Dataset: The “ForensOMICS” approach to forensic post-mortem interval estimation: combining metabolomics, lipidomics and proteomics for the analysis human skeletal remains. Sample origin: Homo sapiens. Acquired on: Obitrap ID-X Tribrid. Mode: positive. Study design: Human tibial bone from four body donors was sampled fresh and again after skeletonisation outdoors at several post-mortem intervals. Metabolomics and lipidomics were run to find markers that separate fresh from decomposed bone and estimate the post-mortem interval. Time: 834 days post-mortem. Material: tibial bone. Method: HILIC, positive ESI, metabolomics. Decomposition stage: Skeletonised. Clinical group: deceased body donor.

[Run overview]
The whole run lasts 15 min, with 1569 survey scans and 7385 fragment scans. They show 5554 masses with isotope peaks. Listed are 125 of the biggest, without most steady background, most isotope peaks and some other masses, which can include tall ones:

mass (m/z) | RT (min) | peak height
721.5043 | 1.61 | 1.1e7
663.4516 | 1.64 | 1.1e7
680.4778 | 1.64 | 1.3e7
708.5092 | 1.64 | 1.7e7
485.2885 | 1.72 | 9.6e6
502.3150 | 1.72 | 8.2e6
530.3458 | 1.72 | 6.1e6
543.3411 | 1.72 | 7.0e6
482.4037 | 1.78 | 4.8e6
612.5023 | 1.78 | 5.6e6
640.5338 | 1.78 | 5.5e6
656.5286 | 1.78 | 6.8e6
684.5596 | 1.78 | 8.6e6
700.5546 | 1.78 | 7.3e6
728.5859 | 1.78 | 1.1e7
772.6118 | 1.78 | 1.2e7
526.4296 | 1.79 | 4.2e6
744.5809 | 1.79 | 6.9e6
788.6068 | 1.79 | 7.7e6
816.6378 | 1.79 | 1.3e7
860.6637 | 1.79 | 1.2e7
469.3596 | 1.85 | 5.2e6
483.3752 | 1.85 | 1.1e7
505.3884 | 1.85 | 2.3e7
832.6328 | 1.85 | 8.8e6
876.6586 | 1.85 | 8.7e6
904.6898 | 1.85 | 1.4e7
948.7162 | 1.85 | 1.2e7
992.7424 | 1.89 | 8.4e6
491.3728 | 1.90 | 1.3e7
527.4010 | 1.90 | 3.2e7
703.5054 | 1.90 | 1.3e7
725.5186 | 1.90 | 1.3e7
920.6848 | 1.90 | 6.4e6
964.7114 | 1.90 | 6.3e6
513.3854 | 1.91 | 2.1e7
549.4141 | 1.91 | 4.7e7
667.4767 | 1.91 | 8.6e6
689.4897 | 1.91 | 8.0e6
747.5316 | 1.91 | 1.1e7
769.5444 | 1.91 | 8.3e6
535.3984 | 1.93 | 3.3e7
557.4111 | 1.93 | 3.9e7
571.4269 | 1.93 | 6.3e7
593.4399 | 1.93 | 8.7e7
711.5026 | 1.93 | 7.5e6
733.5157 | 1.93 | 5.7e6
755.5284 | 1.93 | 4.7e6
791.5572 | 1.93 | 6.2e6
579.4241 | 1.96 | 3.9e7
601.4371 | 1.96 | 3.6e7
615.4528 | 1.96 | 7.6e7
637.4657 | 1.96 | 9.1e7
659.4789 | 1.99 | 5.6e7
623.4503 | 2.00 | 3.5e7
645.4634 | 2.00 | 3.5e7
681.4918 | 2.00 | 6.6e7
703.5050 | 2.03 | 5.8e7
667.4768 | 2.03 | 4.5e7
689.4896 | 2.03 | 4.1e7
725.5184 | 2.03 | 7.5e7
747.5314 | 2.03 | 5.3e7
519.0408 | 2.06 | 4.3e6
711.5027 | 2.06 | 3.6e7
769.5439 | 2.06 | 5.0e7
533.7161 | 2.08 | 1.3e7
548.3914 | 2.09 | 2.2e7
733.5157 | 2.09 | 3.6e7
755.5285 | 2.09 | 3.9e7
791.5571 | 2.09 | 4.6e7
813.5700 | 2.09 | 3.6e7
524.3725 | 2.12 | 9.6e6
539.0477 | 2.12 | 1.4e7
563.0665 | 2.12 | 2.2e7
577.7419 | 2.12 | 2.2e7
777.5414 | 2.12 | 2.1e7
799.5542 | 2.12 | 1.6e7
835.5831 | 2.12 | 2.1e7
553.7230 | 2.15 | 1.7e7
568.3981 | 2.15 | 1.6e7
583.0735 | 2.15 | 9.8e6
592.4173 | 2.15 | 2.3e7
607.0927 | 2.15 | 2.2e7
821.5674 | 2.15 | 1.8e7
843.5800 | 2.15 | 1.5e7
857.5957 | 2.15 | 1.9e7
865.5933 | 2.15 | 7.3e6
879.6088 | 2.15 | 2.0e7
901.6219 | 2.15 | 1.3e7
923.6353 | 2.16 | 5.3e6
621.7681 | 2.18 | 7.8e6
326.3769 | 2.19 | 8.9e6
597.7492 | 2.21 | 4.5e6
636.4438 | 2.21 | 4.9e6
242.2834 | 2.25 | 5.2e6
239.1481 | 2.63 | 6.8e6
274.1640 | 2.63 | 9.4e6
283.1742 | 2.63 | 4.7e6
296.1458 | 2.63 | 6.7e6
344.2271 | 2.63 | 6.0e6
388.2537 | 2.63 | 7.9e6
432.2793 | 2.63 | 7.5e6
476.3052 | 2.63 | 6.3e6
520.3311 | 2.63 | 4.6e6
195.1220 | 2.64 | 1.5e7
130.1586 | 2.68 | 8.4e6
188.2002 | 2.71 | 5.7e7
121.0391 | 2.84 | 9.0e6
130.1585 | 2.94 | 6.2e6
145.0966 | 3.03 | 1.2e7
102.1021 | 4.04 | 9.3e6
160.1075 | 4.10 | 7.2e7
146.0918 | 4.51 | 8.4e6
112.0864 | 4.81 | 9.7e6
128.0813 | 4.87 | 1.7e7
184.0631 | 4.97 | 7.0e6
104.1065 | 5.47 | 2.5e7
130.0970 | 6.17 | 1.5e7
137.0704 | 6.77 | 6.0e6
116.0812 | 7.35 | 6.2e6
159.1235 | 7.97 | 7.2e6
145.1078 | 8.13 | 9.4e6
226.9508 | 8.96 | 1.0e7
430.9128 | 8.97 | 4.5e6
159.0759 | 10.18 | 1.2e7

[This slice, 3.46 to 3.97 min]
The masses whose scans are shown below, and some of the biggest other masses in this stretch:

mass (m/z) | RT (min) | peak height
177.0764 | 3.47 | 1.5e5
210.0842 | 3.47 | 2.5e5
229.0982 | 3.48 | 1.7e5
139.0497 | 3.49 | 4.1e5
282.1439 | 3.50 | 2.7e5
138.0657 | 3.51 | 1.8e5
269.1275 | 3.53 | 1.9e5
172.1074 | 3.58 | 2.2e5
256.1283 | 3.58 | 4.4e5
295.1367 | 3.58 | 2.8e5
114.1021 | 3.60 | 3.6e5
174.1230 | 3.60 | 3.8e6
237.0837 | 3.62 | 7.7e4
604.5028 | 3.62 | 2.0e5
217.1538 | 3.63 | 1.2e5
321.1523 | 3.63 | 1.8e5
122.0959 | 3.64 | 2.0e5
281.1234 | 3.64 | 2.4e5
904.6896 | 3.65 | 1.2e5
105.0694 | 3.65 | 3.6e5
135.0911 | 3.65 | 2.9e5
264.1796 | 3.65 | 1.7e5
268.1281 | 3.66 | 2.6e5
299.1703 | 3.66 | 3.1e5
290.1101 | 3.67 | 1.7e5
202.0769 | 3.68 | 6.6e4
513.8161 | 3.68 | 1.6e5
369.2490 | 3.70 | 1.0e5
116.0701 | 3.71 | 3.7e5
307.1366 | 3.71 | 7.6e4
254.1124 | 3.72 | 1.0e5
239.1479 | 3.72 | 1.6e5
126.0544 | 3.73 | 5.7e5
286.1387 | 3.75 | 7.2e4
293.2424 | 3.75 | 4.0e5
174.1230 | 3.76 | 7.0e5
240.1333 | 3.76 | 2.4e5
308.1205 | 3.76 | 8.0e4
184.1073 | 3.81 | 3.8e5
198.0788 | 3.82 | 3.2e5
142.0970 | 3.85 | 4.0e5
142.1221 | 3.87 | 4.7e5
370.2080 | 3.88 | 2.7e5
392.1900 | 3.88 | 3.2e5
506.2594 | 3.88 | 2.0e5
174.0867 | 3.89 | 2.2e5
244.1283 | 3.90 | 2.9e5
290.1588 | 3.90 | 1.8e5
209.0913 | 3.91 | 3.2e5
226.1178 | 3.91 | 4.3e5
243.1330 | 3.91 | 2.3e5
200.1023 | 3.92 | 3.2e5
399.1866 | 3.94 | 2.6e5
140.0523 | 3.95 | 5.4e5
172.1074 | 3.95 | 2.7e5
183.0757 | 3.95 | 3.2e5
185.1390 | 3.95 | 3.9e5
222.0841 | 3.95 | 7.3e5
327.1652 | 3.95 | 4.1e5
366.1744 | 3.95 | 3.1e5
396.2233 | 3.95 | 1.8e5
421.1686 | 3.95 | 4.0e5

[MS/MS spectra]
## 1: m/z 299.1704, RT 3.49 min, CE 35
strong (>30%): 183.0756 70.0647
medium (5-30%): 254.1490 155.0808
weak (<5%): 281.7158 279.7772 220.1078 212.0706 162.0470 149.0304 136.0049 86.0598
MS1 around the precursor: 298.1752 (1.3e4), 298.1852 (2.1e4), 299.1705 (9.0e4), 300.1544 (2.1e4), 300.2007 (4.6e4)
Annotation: Ion formula C13H23N4O4+; adduct and structure open. Estimated probability 0.98.
Annotated peaks:
m/z 70.0647 C4H8N+
m/z 155.0808 C7H11N2O2+
m/z 183.0756 C8H11N2O3+
m/z 220.1078 C11H14N3O2+
m/z 254.1490 C12H20N3O3+

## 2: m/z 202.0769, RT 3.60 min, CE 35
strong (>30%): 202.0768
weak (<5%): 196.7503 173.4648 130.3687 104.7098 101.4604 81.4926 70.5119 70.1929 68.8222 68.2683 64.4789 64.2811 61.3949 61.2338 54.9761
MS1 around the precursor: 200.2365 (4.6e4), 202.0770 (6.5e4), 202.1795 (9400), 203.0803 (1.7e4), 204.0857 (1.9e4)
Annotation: Reads as inorganic or metal-containing ion. This scan alone may not settle the call. Estimated probability 0.78.

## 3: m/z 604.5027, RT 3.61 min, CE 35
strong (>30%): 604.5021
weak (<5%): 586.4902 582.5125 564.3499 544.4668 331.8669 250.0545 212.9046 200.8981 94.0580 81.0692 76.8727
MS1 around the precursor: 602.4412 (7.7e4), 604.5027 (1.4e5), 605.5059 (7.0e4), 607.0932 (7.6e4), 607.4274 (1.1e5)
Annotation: Neutral losses: H2O to 586.4902.

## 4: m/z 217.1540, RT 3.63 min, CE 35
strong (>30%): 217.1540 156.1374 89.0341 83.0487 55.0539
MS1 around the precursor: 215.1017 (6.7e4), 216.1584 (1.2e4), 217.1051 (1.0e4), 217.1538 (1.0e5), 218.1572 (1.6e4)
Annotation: Ion C10H21N2O3+, likely [M+H]+ of C10H20N2O3; structure open. Estimated probability 0.73.
Annotated peaks:
m/z 55.0539 C4H7+
m/z 83.0487 C5H7O+
m/z 89.0341 C2H5N2O2+
m/z 156.1374 C9H18NO+
m/z 217.1540 C10H21N2O3+ precursor

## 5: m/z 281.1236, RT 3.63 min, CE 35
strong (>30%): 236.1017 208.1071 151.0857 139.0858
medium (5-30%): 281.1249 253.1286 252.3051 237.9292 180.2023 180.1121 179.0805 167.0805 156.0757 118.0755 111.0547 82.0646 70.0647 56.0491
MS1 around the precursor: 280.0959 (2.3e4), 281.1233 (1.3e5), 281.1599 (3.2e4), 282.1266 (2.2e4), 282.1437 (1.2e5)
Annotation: Ion C12H17N4O4+, likely [M+H]+ of C12H16N4O4; structure open. Estimated probability 0.93. Class: Carboxylic acids and derivatives.
Chance of each structure for C12H16N4O4 [M+H]+:
O=C1CN(C2CCC2N2CC(=O)NC(=O)C2)CC(=O)N1 (0.13)
something else (0.87)
Annotated peaks:
m/z 56.0491 C3H6N+
m/z 70.0647 C4H8N+
m/z 82.0646 C5H8N+
m/z 111.0547 C5H7N2O+
m/z 139.0858 C7H11N2O+
m/z 151.0857 C8H11N2O+
m/z 156.0757 C6H10N3O2+
m/z 167.0805 C8H11N2O2+
m/z 179.0805 C9H11N2O2+
m/z 180.1121 C9H14N3O+
m/z 208.1071 C10H14N3O2+
m/z 236.1017 C11H14N3O3+
m/z 253.1286 C11H17N4O3+
m/z 281.1249 C12H17N4O4+ precursor

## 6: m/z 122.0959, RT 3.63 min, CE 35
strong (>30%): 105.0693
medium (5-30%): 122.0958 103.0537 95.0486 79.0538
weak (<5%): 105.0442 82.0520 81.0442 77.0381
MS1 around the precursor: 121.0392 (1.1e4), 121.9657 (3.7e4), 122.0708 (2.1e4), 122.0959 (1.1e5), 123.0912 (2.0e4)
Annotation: [M+H]+, C8H11N, NCCc1ccccc1, Phenethylamine [level 2]. Compound class: Benzenoids > Benzene and substituted derivatives.
Annotated peaks:
m/z 77.0381 C6H5+ phenyl
m/z 79.0538 C6H7+
m/z 105.0693 C8H9+
m/z 122.0958 C8H12N+ precursor

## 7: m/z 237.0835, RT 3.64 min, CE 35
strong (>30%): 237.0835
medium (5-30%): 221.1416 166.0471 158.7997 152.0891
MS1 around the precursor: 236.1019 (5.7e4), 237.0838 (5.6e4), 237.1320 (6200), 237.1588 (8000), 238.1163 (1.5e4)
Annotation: Tentative composition C9H14N2NaO4+. This scan alone may not settle the call.

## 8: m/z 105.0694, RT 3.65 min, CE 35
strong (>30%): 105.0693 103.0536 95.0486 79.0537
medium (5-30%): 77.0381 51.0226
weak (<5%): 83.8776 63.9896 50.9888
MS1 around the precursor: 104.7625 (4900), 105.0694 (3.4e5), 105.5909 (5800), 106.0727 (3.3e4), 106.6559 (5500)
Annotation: Elutes with scan 6, and together they fit one molecule, C8H11N, as [M+H]+ there and [M+H-NH3]+ here. The ion is then C8H9+.

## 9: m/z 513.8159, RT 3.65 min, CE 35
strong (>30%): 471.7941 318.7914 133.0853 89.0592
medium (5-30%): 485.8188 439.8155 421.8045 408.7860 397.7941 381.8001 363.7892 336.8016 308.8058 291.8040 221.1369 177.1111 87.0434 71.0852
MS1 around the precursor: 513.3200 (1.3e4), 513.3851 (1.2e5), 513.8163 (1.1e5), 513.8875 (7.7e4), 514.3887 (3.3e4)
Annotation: Reads as inorganic or metal-containing ion. Estimated probability 0.80. The spectrum may be mixed.

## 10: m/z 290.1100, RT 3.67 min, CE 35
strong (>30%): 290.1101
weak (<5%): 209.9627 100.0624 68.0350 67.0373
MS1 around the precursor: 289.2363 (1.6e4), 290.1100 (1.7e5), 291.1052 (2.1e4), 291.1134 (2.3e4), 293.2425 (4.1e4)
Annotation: Ion formula C12H17N3NaO4+; adduct and structure open. This ion alone may not settle the call.

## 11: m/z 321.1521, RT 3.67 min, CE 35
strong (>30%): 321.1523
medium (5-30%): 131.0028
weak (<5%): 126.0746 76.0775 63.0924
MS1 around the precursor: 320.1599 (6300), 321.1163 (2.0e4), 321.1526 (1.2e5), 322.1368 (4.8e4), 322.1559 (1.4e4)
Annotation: Ion formula C13H22N4NaO4+; adduct and structure open. This ion alone may not settle the call.

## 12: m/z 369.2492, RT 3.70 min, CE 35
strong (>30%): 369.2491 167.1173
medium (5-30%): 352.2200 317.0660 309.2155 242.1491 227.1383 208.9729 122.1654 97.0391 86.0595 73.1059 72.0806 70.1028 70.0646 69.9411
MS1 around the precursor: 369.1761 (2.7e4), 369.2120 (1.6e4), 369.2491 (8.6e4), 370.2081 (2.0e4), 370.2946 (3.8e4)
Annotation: Ranked ion formulas (unconfirmed): C18H33N4O4+, score 0.64. If right, neutral C18H32N4O4, [M+H]+. Assuming C18H33N4O4+: fragments: 352.2200 C18H30N3O4+, 309.2155 C17H29N2O3+, 242.1491 C11H20N3O3+, 227.1383 C11H19N2O3+, 167.1173 C9H15N2O+, 97.0391 C4H5N2O+, 86.0595 C4H8NO+, 72.0806 C4H10N+, 70.0646 C4H8N+.

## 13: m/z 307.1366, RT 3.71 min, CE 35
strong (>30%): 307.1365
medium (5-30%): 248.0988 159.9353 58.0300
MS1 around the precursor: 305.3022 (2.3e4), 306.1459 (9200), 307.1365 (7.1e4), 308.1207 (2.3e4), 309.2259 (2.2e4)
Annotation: Tentative composition C12H20N4NaO4+.

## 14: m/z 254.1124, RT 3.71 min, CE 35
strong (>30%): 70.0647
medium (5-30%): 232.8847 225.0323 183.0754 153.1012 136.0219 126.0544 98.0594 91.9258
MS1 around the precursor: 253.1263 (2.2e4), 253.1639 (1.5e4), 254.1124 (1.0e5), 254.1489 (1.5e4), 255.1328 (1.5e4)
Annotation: Tentative composition C11H16N3O4+. Estimated probability 0.71.
Annotated peaks:
m/z 70.0647 C4H8N+
m/z 98.0594 C5H8NO+
m/z 126.0544 C6H8NO2+
m/z 153.1012 C8H13N2O+
m/z 183.0754 C8H11N2O3+

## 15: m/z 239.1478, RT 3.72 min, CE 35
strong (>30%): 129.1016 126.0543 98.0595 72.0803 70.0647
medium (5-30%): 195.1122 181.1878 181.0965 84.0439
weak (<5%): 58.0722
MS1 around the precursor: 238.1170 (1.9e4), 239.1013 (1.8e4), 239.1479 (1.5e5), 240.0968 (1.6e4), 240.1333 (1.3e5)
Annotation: Unassigned.

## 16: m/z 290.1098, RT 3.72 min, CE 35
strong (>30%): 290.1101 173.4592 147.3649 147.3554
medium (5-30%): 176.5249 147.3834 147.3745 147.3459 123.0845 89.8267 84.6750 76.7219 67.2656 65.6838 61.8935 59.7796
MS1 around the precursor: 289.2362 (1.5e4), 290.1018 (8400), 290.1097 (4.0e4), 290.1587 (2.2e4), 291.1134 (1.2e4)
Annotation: Ion formula C12H17N3NaO4+; adduct and structure open. This ion alone may not settle the call. Much of the strong signal is not assigned to this ion.

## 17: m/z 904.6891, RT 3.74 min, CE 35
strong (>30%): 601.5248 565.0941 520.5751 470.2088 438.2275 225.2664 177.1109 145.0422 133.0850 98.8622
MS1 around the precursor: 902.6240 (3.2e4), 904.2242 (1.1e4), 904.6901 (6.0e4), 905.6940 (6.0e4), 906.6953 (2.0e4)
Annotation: Tentative composition C46H98NO15+. This scan alone may not settle the call.

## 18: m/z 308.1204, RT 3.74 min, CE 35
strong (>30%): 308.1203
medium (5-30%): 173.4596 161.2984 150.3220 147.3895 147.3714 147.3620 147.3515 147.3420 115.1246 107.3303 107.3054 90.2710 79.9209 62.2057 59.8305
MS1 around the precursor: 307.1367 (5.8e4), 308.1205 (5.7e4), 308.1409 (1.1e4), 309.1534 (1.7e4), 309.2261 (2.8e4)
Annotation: Ion formula C12H19N3NaO5+; adduct and structure open. This ion alone may not settle the call.

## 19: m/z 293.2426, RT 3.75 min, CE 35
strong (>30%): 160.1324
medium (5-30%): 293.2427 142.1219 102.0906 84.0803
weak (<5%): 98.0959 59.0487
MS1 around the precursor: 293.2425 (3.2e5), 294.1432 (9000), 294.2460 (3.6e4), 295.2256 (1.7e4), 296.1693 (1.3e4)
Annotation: [M+H]+, C14H32N2O4, CC(O)CN(CCN(CC(C)O)CC(C)O)CC(C)O, Edetol [level 2]. Belongs to Organic nitrogen compounds > Organonitrogen compounds.
Annotated peaks:
m/z 59.0487 C3H7O+
m/z 84.0803 C5H10N+
m/z 102.0906 C5H12NO+
m/z 142.1219 C8H16NO+
m/z 160.1324 C8H18NO2+
m/z 293.2427 C14H33N2O4+ precursor

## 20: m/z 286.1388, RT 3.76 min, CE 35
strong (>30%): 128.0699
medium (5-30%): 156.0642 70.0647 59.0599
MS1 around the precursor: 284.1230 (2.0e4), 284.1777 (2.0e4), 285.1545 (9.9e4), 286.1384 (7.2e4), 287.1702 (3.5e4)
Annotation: Ion C12H20N3O5+, likely [M+H]+ of C12H19N3O5; structure open. Estimated probability 0.78. Class: Carboxylic acids and derivatives.
Annotated peaks:
m/z 59.0599 C2H7N2+
m/z 70.0647 C4H8N+
m/z 128.0699 C6H10NO2+
m/z 156.0642 C7H10NO3+

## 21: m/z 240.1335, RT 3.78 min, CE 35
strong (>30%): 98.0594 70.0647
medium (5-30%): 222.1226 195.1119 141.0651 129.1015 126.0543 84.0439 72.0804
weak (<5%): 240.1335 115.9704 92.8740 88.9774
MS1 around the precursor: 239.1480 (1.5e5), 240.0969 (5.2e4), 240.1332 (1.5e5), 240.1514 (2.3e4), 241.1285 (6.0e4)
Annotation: Ion C11H18N3O3+, likely [M+H]+ of C11H17N3O3; structure open. Estimated probability 0.95. Class: Carboxylic acids and derivatives.
Chance of each structure for C11H17N3O3 [M+H]+:
NC(=O)C1CCCN1C(=O)C1CCCN1C=O (0.36)
O=CN1CCCC1C(=O)NC(=O)C1CCCN1 (in silico) (0.03)
something else (0.61)
Annotated peaks:
m/z 70.0647 C4H8N+
m/z 72.0804 C4H10N+
m/z 84.0439 C4H6NO+
m/z 98.0594 C5H8NO+
m/z 126.0543 C6H8NO2+
m/z 129.1015 C6H13N2O+
m/z 141.0651 C6H9N2O2+
m/z 195.1119 C10H15N2O2+
m/z 222.1226 C11H16N3O2+
m/z 240.1335 C11H18N3O3+ precursor

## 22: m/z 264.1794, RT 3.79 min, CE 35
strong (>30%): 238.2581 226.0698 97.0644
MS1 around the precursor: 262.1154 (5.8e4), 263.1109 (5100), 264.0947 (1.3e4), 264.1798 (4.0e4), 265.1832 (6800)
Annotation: Ion formula C12H26NO5+; adduct and structure open. This scan alone may not settle the call.

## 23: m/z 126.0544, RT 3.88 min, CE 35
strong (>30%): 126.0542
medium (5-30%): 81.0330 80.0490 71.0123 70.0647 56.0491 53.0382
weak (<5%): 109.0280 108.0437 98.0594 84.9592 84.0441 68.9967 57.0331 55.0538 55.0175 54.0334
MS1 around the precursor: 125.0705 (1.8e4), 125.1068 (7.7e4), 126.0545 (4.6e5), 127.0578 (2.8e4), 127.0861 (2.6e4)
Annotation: Ion formula C6H8NO2+; adduct and structure open. Estimated probability 1.00.
Annotated peaks:
m/z 53.0382 C4H5+
m/z 54.0334 C3H4N+
m/z 55.0175 C3H3O+
m/z 55.0538 C4H7+
m/z 56.0491 C3H6N+
m/z 57.0331 C3H5O+
m/z 68.9967 C3HO2+
m/z 70.0647 C4H8N+
m/z 71.0123 C3H3O2+
m/z 80.0490 C5H6N+
m/z 81.0330 C5H5O+
m/z 84.0441 C4H6NO+
m/z 98.0594 C5H8NO+
m/z 108.0437 C6H6NO+
m/z 109.0280 C6H5O2+
m/z 126.0542 C6H8NO2+ precursor

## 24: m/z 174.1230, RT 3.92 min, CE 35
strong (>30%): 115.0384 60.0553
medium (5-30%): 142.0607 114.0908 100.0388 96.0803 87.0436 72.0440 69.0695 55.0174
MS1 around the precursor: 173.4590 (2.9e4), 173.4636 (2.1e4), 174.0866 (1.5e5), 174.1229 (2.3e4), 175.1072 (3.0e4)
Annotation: Ion C7H16N3O2+, likely [M+H]+ of C7H15N3O2; structure open. Estimated probability 0.90.
Chance of each structure for C7H15N3O2 [M+H]+:
6-carbamimidamidohexanoic acid, N=C(N)NCCCCCC(=O)O (0.37)
something else (0.63)
Annotated peaks:
m/z 55.0174 C3H3O+
m/z 69.0695 C5H9+
m/z 72.0440 C3H6NO+
m/z 87.0436 C4H7O2+
m/z 96.0803 C6H10N+
m/z 100.0388 C4H6NO2+
m/z 114.0908 C6H12NO+

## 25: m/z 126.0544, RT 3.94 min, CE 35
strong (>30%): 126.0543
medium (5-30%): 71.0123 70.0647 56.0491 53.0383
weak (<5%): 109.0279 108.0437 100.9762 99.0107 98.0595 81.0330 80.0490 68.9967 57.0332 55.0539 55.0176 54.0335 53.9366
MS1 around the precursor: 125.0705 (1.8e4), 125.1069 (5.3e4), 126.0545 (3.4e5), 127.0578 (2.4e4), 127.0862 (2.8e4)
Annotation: Ion formula C6H8NO2+; adduct and structure open. Estimated probability 1.00.
Annotated peaks:
m/z 53.0383 C4H5+
m/z 54.0335 C3H4N+
m/z 55.0176 C3H3O+
m/z 55.0539 C4H7+
m/z 56.0491 C3H6N+
m/z 57.0332 C3H5O+
m/z 68.9967 C3HO2+
m/z 70.0647 C4H8N+
m/z 71.0123 C3H3O2+
m/z 80.0490 C5H6N+
m/z 81.0330 C5H5O+
m/z 98.0595 C5H8NO+
m/z 108.0437 C6H6NO+
m/z 109.0279 C6H5O2+
m/z 126.0543 C6H8NO2+ precursor

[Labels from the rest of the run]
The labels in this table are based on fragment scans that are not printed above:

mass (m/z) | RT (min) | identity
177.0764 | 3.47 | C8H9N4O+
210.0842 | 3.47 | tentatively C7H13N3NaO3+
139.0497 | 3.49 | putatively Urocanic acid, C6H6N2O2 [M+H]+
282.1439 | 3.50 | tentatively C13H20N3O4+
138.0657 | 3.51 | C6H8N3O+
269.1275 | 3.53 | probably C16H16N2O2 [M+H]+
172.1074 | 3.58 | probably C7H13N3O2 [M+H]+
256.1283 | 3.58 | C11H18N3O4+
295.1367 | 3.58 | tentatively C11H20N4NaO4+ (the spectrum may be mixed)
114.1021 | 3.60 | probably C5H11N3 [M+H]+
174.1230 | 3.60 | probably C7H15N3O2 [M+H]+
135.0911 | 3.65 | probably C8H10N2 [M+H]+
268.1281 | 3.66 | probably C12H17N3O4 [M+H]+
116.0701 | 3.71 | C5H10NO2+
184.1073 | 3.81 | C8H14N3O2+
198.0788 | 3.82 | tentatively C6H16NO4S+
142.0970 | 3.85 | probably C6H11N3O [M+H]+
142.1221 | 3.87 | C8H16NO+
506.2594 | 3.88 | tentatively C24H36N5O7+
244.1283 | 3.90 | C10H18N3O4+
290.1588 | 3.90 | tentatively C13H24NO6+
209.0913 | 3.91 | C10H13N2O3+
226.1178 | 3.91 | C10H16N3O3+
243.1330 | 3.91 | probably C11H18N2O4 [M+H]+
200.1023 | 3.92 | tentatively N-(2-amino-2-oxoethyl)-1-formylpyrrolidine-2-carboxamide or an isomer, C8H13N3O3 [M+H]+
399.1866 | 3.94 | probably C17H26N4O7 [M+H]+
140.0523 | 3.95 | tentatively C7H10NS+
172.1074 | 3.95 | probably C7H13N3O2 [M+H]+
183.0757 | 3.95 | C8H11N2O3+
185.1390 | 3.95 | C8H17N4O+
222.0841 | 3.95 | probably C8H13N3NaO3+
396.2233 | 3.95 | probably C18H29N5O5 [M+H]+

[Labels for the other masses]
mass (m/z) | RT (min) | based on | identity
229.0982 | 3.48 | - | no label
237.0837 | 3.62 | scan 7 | tentatively C9H14N2NaO4+
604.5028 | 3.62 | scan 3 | no label
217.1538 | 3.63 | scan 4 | probably C10H20N2O3 [M+H]+
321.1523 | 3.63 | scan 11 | probably C13H22N4NaO4+
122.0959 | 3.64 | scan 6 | putatively Phenethylamine, C8H11N [M+H]+
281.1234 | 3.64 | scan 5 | probably C12H16N4O4 [M+H]+
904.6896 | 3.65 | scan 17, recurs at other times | tentatively C46H98NO15+ (perhaps background, or a peak's tail)
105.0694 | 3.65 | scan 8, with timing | probably [M+H-NH3]+ of the molecule that gives 122.0959 (putatively Phenethylamine)
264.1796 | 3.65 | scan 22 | probably C12H26NO5+
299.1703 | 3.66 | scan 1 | C13H23N4O4+
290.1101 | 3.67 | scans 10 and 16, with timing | probably [M+Na]+ of the molecule that gives 268.1281 (C12H17N3O4)
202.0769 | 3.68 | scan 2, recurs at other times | probably an inorganic or metal-containing ion (perhaps background, or a peak's tail)
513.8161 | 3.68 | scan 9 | probably an inorganic or metal-containing ion
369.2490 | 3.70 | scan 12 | no label
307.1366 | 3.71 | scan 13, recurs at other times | tentatively C12H20N4NaO4+ (perhaps background, or a peak's tail)
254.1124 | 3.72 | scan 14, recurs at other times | tentatively C11H16N3O4+ (perhaps background, or a peak's tail)
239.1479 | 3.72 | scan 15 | no label
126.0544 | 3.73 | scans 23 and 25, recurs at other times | C6H8NO2+ (perhaps background, or a peak's tail)
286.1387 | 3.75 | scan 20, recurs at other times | probably C12H19N3O5 [M+H]+ (perhaps background, or a peak's tail)
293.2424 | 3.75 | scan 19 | putatively Edetol, C14H32N2O4 [M+H]+, usually a lab contaminant
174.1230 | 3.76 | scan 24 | probably C7H15N3O2 [M+H]+
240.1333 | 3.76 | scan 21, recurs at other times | probably C11H17N3O3 [M+H]+ (perhaps background, or a peak's tail)
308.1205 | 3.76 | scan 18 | probably C12H19N3NaO5+
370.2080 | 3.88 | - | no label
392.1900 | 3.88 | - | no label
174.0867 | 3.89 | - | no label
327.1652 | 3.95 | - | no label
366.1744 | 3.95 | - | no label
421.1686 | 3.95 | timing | probably [M+Na]+ of the molecule that gives 399.1866 (C17H26N4O7)

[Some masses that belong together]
- At 3.64 min, 2 masses probably come from one molecule, putatively Phenethylamine (C8H11N): 122.0959 [M+H]+ and 105.0694 [M+H-NH3]+.
- At 3.66 min, 2 masses probably come from one molecule, C12H17N3O4: 268.1281 [M+H]+ and 290.1101 [M+Na]+.
- At 3.94 min, 2 masses probably come from one molecule, C17H26N4O7: 399.1866 [M+H]+ and 421.1686 [M+Na]+.